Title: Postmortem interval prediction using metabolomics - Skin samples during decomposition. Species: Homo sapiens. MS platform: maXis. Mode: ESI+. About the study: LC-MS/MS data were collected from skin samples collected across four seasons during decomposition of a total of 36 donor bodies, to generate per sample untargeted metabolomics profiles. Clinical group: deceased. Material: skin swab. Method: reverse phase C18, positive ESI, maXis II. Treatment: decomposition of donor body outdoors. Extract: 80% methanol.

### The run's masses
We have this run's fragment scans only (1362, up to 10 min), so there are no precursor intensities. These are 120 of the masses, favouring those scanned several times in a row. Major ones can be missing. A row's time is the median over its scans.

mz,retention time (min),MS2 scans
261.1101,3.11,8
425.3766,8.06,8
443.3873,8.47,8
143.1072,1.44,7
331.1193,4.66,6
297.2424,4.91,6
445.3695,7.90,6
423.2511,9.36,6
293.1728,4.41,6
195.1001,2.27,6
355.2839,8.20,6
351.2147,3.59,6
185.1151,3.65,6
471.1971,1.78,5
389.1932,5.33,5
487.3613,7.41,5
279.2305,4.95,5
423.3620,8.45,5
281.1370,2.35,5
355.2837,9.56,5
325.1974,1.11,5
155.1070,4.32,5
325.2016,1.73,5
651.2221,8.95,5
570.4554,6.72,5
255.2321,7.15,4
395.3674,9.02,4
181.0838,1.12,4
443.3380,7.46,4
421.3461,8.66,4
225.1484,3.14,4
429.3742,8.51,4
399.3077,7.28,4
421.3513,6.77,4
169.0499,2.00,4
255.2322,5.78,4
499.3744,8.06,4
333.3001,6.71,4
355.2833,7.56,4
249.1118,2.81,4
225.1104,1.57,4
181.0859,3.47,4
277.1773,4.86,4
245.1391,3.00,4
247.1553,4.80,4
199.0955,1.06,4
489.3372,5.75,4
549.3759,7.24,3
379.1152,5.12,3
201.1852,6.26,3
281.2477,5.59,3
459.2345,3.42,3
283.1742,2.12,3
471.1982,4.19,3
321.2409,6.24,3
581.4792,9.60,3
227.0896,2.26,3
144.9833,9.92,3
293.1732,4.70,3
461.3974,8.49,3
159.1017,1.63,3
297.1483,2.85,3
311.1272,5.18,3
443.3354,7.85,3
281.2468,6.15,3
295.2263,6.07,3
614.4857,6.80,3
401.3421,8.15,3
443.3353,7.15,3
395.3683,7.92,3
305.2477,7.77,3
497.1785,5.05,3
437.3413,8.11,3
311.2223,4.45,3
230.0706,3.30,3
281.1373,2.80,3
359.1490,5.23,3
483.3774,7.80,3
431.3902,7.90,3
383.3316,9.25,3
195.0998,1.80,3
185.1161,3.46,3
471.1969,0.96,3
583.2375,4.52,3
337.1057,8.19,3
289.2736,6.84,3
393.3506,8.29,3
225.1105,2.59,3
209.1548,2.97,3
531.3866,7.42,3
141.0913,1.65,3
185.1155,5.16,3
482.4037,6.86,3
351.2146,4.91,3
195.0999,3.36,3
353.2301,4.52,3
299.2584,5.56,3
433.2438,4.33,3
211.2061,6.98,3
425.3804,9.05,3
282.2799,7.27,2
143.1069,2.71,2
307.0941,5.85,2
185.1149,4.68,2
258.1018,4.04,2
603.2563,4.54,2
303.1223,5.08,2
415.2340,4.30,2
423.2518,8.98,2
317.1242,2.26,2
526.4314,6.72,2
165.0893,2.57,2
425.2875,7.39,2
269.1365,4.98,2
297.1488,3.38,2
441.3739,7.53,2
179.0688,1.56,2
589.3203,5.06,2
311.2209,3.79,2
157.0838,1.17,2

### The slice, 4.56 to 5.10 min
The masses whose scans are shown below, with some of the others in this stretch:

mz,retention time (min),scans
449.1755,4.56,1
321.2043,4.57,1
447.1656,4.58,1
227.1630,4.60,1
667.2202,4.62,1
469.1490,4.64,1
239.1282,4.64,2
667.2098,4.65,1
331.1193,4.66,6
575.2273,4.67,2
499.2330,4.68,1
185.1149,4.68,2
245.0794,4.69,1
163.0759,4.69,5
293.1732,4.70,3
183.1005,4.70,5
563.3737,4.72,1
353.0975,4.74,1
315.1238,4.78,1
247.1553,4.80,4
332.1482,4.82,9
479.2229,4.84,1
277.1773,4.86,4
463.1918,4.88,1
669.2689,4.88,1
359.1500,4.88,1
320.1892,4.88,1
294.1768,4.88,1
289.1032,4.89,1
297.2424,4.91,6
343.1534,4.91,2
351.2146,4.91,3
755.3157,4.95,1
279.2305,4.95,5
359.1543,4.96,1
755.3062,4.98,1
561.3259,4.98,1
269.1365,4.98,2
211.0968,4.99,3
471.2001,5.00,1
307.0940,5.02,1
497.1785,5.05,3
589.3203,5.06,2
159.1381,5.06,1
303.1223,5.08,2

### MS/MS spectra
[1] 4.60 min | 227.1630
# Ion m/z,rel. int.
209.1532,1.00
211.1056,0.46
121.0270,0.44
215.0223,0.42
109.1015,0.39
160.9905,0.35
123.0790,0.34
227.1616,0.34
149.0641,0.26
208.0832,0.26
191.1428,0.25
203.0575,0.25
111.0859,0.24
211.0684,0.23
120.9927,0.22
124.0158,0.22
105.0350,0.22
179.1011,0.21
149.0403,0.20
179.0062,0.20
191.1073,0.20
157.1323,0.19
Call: Losses from the precursor: H2O to 209.1532, 2 H2O to 191.1428. Fragments: 209.1532 C13H21O2+, 109.1015 C8H13+. Best ion formula, uncertain: C13H23O3+. Some main peaks are unassigned, so the spectrum may be mixed.

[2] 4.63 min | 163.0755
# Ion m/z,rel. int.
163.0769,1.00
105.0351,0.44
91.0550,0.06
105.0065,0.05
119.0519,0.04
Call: Fragment formulas: 105.0351 C7H5O+, 91.0550 C7H7+. Best ion formula, uncertain: C10H11O2+. Possibly formed in the source.

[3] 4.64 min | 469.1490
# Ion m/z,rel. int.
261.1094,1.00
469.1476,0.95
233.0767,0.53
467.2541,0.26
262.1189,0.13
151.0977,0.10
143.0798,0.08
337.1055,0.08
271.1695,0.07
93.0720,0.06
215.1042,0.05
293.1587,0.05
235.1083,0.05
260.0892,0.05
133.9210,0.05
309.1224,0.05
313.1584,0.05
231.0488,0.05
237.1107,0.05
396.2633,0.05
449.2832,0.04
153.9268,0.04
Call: Best ion formula, uncertain: C23H26NaO9+. Another ion of the same compound would help confirm this.

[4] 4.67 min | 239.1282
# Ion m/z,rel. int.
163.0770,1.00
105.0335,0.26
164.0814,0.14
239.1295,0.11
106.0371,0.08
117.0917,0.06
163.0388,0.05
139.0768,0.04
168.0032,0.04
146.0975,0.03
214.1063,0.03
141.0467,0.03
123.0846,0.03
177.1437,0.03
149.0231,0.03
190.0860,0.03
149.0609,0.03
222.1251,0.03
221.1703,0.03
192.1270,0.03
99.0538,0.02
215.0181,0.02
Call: Fragments: 163.0770 C10H11O2+, 139.0768 C8H11O2+, 117.0917 C6H13O2+, 105.0335 C7H5O+. Ion C13H19O4+, likely [M+H]+ of C13H18O4; structure open. Likely class: Benzene and substituted derivatives.

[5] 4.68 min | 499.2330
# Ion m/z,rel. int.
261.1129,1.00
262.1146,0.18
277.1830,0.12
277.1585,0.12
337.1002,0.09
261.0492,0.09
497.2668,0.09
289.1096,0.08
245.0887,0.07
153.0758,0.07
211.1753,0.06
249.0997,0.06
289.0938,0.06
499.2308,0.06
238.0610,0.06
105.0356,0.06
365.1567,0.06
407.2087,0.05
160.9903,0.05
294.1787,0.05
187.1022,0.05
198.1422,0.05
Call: Ion C26H36NaO8+, likely [2M+Na]+ of C13H18O4; structure open. Likely class: Benzene and substituted derivatives. Another ion of the same compound would help confirm this.

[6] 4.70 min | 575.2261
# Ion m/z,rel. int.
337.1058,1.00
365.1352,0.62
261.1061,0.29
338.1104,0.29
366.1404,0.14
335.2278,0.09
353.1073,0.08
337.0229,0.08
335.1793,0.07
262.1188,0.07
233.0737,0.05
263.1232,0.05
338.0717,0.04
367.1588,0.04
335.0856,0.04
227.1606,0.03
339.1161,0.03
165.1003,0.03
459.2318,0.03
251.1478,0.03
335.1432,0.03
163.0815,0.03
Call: Ion C31H36NaO9+, likely [M+Na]+ of C31H36O9; structure open.

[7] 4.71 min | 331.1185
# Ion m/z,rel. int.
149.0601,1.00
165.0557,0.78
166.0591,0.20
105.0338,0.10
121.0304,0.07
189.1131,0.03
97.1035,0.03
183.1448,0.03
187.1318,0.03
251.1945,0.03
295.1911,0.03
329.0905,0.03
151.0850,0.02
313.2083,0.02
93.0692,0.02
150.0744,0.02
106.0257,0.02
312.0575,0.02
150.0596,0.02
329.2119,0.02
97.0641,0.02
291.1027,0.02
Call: Fragments: 165.0557 C9H9O3+, 149.0601 C9H9O2+, 105.0338 C7H5O+. Ion C18H19O6+, likely [M+H]+ of C18H18O6; structure open.
Possible structures for C18H18O6 [M+H]+ (probability): O=C(OCCOCCOC(=O)c1ccc(O)cc1)c1ccccc1 (in silico), p=0.15; O=C(OCCOCCOC(=O)c1ccccc1O)c1ccccc1 (in silico), p=0.03; not listed, p=0.82

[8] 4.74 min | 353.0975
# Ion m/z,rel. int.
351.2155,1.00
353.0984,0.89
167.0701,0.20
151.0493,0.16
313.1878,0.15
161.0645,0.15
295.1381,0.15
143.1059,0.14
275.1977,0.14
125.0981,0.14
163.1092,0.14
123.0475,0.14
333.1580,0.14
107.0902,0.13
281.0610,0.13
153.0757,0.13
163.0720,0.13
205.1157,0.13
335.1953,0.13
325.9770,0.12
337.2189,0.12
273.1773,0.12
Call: The ion is C18H18NaO6+. Another ion of the same compound would help confirm this. Some main peaks are unassigned, so the spectrum may be mixed.

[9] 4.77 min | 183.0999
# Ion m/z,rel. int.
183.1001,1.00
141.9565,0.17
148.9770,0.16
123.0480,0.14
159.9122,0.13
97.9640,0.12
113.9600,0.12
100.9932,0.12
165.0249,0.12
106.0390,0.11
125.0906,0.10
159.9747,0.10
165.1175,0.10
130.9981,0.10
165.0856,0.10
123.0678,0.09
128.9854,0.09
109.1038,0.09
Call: Best ion formula, uncertain: C10H15O3+. This scan alone may not settle the call.

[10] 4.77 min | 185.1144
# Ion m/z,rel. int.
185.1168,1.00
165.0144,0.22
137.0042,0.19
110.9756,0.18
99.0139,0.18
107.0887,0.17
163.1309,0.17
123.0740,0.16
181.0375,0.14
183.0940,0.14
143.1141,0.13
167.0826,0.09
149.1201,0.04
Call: Best ion formula, uncertain: C10H17O3+. This scan alone may not settle the call.

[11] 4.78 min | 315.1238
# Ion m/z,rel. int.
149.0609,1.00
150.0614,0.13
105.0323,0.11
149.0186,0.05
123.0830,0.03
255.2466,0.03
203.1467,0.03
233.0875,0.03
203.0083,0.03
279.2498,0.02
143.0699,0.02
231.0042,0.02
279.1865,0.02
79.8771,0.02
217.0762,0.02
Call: Assigned ions: 149.0609 C9H9O2+, 105.0323 C7H5O+. Likely Diethylene glycol dibenzoate, O=C(OCCOCCOC(=O)c1ccccc1)c1ccccc1 (C18H18O5, [M+H]+).
Possible structures for C18H18O5 [M+H]+ (probability): Diethylene glycol dibenzoate, O=C(OCCOCCOC(=O)c1ccccc1)c1ccccc1, p=0.86; not listed, p=0.14

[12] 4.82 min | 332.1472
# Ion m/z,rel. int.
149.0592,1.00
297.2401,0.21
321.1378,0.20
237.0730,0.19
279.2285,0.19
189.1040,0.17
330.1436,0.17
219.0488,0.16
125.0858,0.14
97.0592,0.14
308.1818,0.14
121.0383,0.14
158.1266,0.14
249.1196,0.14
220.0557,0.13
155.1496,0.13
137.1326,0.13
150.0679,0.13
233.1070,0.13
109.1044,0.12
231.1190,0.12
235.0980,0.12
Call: The ion is C18H22NO5+. This scan alone may not settle the call.

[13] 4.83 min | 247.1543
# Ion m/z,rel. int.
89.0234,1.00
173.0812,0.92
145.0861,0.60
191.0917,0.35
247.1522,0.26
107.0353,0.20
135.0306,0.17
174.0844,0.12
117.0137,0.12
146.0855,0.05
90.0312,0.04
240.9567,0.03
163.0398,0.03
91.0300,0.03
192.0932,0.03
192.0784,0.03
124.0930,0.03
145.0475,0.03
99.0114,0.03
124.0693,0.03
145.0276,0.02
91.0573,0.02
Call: Losses from the precursor: C4H8 to 191.0917. Fragment formulas: 173.0812 C8H13O4+, 89.0234 C3H5O3+. Likely dibutyl (s)-malate, CCCCOC(=O)CC(O)C(=O)OCCCC (C12H22O5, [M+H]+).
Possible structures for C12H22O5 [M+H]+ (probability): dibutyl (s)-malate, CCCCOC(=O)CC(O)C(=O)OCCCC, p=0.73; not listed, p=0.27

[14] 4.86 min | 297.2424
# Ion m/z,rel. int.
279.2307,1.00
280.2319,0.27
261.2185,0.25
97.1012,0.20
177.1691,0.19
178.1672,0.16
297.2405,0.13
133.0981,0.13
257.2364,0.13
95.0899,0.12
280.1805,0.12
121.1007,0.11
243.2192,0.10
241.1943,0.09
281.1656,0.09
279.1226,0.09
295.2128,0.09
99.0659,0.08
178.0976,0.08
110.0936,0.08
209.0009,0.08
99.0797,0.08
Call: Peaks explained: 279.2307 C18H31O2+, 261.2185 C18H29O+. The ion is C18H33O3+.

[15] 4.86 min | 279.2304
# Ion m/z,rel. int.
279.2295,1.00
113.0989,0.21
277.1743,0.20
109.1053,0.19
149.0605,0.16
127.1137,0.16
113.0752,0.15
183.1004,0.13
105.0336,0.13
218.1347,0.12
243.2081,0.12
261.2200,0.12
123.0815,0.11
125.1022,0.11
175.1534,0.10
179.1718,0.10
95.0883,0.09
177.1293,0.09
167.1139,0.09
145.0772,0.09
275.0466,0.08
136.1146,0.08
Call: Losses from the precursor: H2O to 261.2200, 2 H2O to 243.2081. Fragment formulas: 261.2200 C18H29O+, 243.2081 C18H27+, 123.0815 C8H11O+, 105.0336 C7H5O+. Best ion formula, uncertain: C18H31O2+.

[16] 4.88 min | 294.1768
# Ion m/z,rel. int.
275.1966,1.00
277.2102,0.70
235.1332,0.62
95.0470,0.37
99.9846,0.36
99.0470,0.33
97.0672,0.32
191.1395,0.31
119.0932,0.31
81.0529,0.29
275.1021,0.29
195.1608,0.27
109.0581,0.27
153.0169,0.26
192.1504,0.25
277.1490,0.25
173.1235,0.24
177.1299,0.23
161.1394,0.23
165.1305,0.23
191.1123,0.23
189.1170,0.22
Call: Losses from the precursor: NH3 to 277.1490. By mass alone: 161.1394 C6H17N4O+.

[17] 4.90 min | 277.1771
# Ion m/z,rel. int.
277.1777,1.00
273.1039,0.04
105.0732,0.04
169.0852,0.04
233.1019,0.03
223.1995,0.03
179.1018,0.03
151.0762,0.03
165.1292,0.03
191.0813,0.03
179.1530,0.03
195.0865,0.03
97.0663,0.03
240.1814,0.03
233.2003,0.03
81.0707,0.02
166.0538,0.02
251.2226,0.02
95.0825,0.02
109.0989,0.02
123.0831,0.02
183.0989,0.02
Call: Best ion formula, uncertain: C15H26NaO3+. This scan alone may not settle the call.

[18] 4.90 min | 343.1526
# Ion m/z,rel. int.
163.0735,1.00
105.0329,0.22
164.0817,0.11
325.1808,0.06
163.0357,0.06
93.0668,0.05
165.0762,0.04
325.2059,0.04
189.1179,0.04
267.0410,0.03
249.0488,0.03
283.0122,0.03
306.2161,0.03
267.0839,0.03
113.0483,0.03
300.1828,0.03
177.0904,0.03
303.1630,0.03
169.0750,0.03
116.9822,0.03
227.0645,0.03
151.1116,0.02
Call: The ion is C20H23O5+. This scan alone may not settle the call. Some main peaks are unassigned, so the spectrum may be mixed.

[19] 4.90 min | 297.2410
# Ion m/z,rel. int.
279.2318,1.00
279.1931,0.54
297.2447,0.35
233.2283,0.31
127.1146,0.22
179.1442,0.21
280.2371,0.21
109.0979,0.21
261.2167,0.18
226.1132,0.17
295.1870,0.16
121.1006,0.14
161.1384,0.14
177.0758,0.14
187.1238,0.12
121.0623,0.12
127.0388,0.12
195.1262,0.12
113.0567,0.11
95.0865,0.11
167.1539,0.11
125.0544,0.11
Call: Losses from the precursor: H2O to 279.2318. Assigned product ions: 279.2318 C18H31O2+, 233.2283 C17H29+, 179.1442 C12H19O+, 121.1006 C9H13+. The ion is C18H33O3+.

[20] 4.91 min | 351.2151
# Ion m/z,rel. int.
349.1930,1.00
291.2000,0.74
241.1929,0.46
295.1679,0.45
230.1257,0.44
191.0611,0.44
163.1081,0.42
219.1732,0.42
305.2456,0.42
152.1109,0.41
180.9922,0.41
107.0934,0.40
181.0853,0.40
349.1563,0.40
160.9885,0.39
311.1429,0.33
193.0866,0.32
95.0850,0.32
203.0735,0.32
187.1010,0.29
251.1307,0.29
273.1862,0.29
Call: Losses from the precursor: C5H8O4 to 219.1732. Best ion formula, uncertain: C20H31O5+. This scan alone may not settle the call.

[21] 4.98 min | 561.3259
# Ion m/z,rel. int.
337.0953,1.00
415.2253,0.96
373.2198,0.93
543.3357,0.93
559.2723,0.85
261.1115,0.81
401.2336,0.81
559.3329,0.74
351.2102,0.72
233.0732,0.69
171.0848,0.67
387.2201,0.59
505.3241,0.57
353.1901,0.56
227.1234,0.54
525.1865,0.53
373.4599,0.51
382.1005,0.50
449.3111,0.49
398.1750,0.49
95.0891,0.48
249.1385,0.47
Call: Best ion formula, uncertain: C28H49O11+. This scan alone may not settle the call. Some main peaks are unassigned, so the spectrum may be mixed.

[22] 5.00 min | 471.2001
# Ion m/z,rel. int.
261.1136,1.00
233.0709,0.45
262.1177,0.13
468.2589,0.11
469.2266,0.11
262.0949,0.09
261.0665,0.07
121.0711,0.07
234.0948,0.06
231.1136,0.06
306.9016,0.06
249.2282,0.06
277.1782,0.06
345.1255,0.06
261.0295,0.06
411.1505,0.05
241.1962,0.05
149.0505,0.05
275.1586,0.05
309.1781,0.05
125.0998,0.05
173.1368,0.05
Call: Ion C24H32NaO8+, likely [M+Na]+ of C24H32O8; structure open. This scan alone may not settle the call.

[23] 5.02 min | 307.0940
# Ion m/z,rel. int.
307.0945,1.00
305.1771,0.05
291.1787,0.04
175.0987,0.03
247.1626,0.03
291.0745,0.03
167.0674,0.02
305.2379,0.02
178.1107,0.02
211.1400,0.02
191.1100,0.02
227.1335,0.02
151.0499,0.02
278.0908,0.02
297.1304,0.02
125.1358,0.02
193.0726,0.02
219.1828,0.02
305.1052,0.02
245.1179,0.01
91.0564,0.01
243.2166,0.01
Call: Best ion formula, uncertain: C17H16NaO4+. Another ion of the same compound would help confirm this.

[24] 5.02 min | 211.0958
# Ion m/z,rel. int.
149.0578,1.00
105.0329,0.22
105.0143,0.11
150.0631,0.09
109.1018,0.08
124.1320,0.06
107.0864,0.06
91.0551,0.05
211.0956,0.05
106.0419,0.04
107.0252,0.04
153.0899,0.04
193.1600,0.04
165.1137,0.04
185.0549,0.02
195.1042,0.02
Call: The ion is C11H15O4+. This scan alone may not settle the call. Some main peaks are unassigned, so the spectrum may be mixed.

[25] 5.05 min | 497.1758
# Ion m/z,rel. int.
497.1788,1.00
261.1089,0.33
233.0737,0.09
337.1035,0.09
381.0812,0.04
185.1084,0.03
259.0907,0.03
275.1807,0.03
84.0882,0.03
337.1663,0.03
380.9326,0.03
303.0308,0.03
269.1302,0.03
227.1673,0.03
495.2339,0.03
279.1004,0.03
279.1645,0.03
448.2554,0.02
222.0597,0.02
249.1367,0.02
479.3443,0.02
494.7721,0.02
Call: Ion C25H30NaO9+, likely [M+Na]+ of C25H30O9; structure open. Likely class: Benzene and substituted derivatives. This scan alone may not settle the call.

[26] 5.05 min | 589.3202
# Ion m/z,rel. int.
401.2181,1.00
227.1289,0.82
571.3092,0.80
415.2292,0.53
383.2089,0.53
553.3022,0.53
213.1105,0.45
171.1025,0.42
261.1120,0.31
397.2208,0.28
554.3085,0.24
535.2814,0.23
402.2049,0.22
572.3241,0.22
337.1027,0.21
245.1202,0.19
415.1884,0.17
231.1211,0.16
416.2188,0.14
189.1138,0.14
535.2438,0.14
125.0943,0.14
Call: Losses from the precursor: H2O to 571.3092, 2 H2O to 553.3022. Best ion formula, uncertain: C29H49O12+.

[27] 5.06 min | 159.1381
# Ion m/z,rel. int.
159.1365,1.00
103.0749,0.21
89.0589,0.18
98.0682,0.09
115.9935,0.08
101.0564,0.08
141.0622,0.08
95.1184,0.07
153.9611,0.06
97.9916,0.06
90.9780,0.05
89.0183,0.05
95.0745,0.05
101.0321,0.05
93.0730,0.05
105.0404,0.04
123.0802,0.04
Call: Losses from the precursor: C4H8 to 103.0749. Ion C9H19O2+, likely [M+H]+ of C9H18O2; structure open.

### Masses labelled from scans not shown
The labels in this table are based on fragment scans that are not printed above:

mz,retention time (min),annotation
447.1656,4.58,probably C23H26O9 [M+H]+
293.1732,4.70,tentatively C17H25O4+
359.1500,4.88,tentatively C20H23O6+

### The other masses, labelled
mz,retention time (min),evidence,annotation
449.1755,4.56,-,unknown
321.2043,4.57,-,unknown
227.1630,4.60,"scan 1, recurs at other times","tentatively C13H23O3+ (the spectrum may be mixed) (perhaps background, or a peak's tail)"
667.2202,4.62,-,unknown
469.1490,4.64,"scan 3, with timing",probably [M+Na]+ of the molecule that gives 447.1656 (C23H26O9)
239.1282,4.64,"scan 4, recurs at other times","probably C13H18O4 [M+H]+ (perhaps background, or a peak's tail)"
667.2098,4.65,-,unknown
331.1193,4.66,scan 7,probably C18H18O6 [M+H]+
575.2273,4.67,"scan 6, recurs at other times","probably C31H36O9 [M+Na]+ (perhaps background, or a peak's tail)"
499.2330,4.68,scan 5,probably C13H18O4 [2M+Na]+
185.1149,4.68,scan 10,tentatively C10H17O3+
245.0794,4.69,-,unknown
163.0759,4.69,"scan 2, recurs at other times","tentatively C10H11O2+ (perhaps background, or a peak's tail)"
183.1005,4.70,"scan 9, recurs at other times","tentatively C10H15O3+ (perhaps background, or a peak's tail)"
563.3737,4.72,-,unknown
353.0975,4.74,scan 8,probably C18H18NaO6+ (the spectrum may be mixed)
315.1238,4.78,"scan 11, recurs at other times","likely Diethylene glycol dibenzoate, C18H18O5 [M+H]+, usually a lab contaminant (perhaps background, or a peak's tail)"
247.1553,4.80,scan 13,"likely dibutyl (s)-malate, C12H22O5 [M+H]+, usually a lab contaminant"
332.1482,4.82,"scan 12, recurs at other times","probably C18H22NO5+ (perhaps background, or a peak's tail)"
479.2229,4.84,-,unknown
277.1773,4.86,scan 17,tentatively C15H26NaO3+
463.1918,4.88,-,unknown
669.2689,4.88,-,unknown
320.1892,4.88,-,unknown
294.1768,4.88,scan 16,unknown
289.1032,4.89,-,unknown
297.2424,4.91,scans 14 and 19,C18H33O3+
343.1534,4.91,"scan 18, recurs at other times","probably C20H23O5+ (the spectrum may be mixed) (perhaps background, or a peak's tail)"
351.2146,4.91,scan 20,tentatively C20H31O5+
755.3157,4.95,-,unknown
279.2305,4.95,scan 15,tentatively C18H31O2+
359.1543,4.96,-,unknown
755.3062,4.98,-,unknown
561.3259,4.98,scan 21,tentatively C28H49O11+ (the spectrum may be mixed)
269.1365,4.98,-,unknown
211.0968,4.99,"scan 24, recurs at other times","probably C11H15O4+ (the spectrum may be mixed) (perhaps background, or a peak's tail)"
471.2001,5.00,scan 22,probably C24H32O8 [M+Na]+
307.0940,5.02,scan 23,tentatively C17H16NaO4+
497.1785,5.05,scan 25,probably C25H30O9 [M+Na]+
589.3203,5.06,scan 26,tentatively C29H49O12+
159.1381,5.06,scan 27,probably C9H18O2 [M+H]+
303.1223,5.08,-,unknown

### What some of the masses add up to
- At 4.58 min, 2 masses probably come from one molecule, C23H26O9: 447.1656 [M+H]+ and 469.1490 [M+Na]+.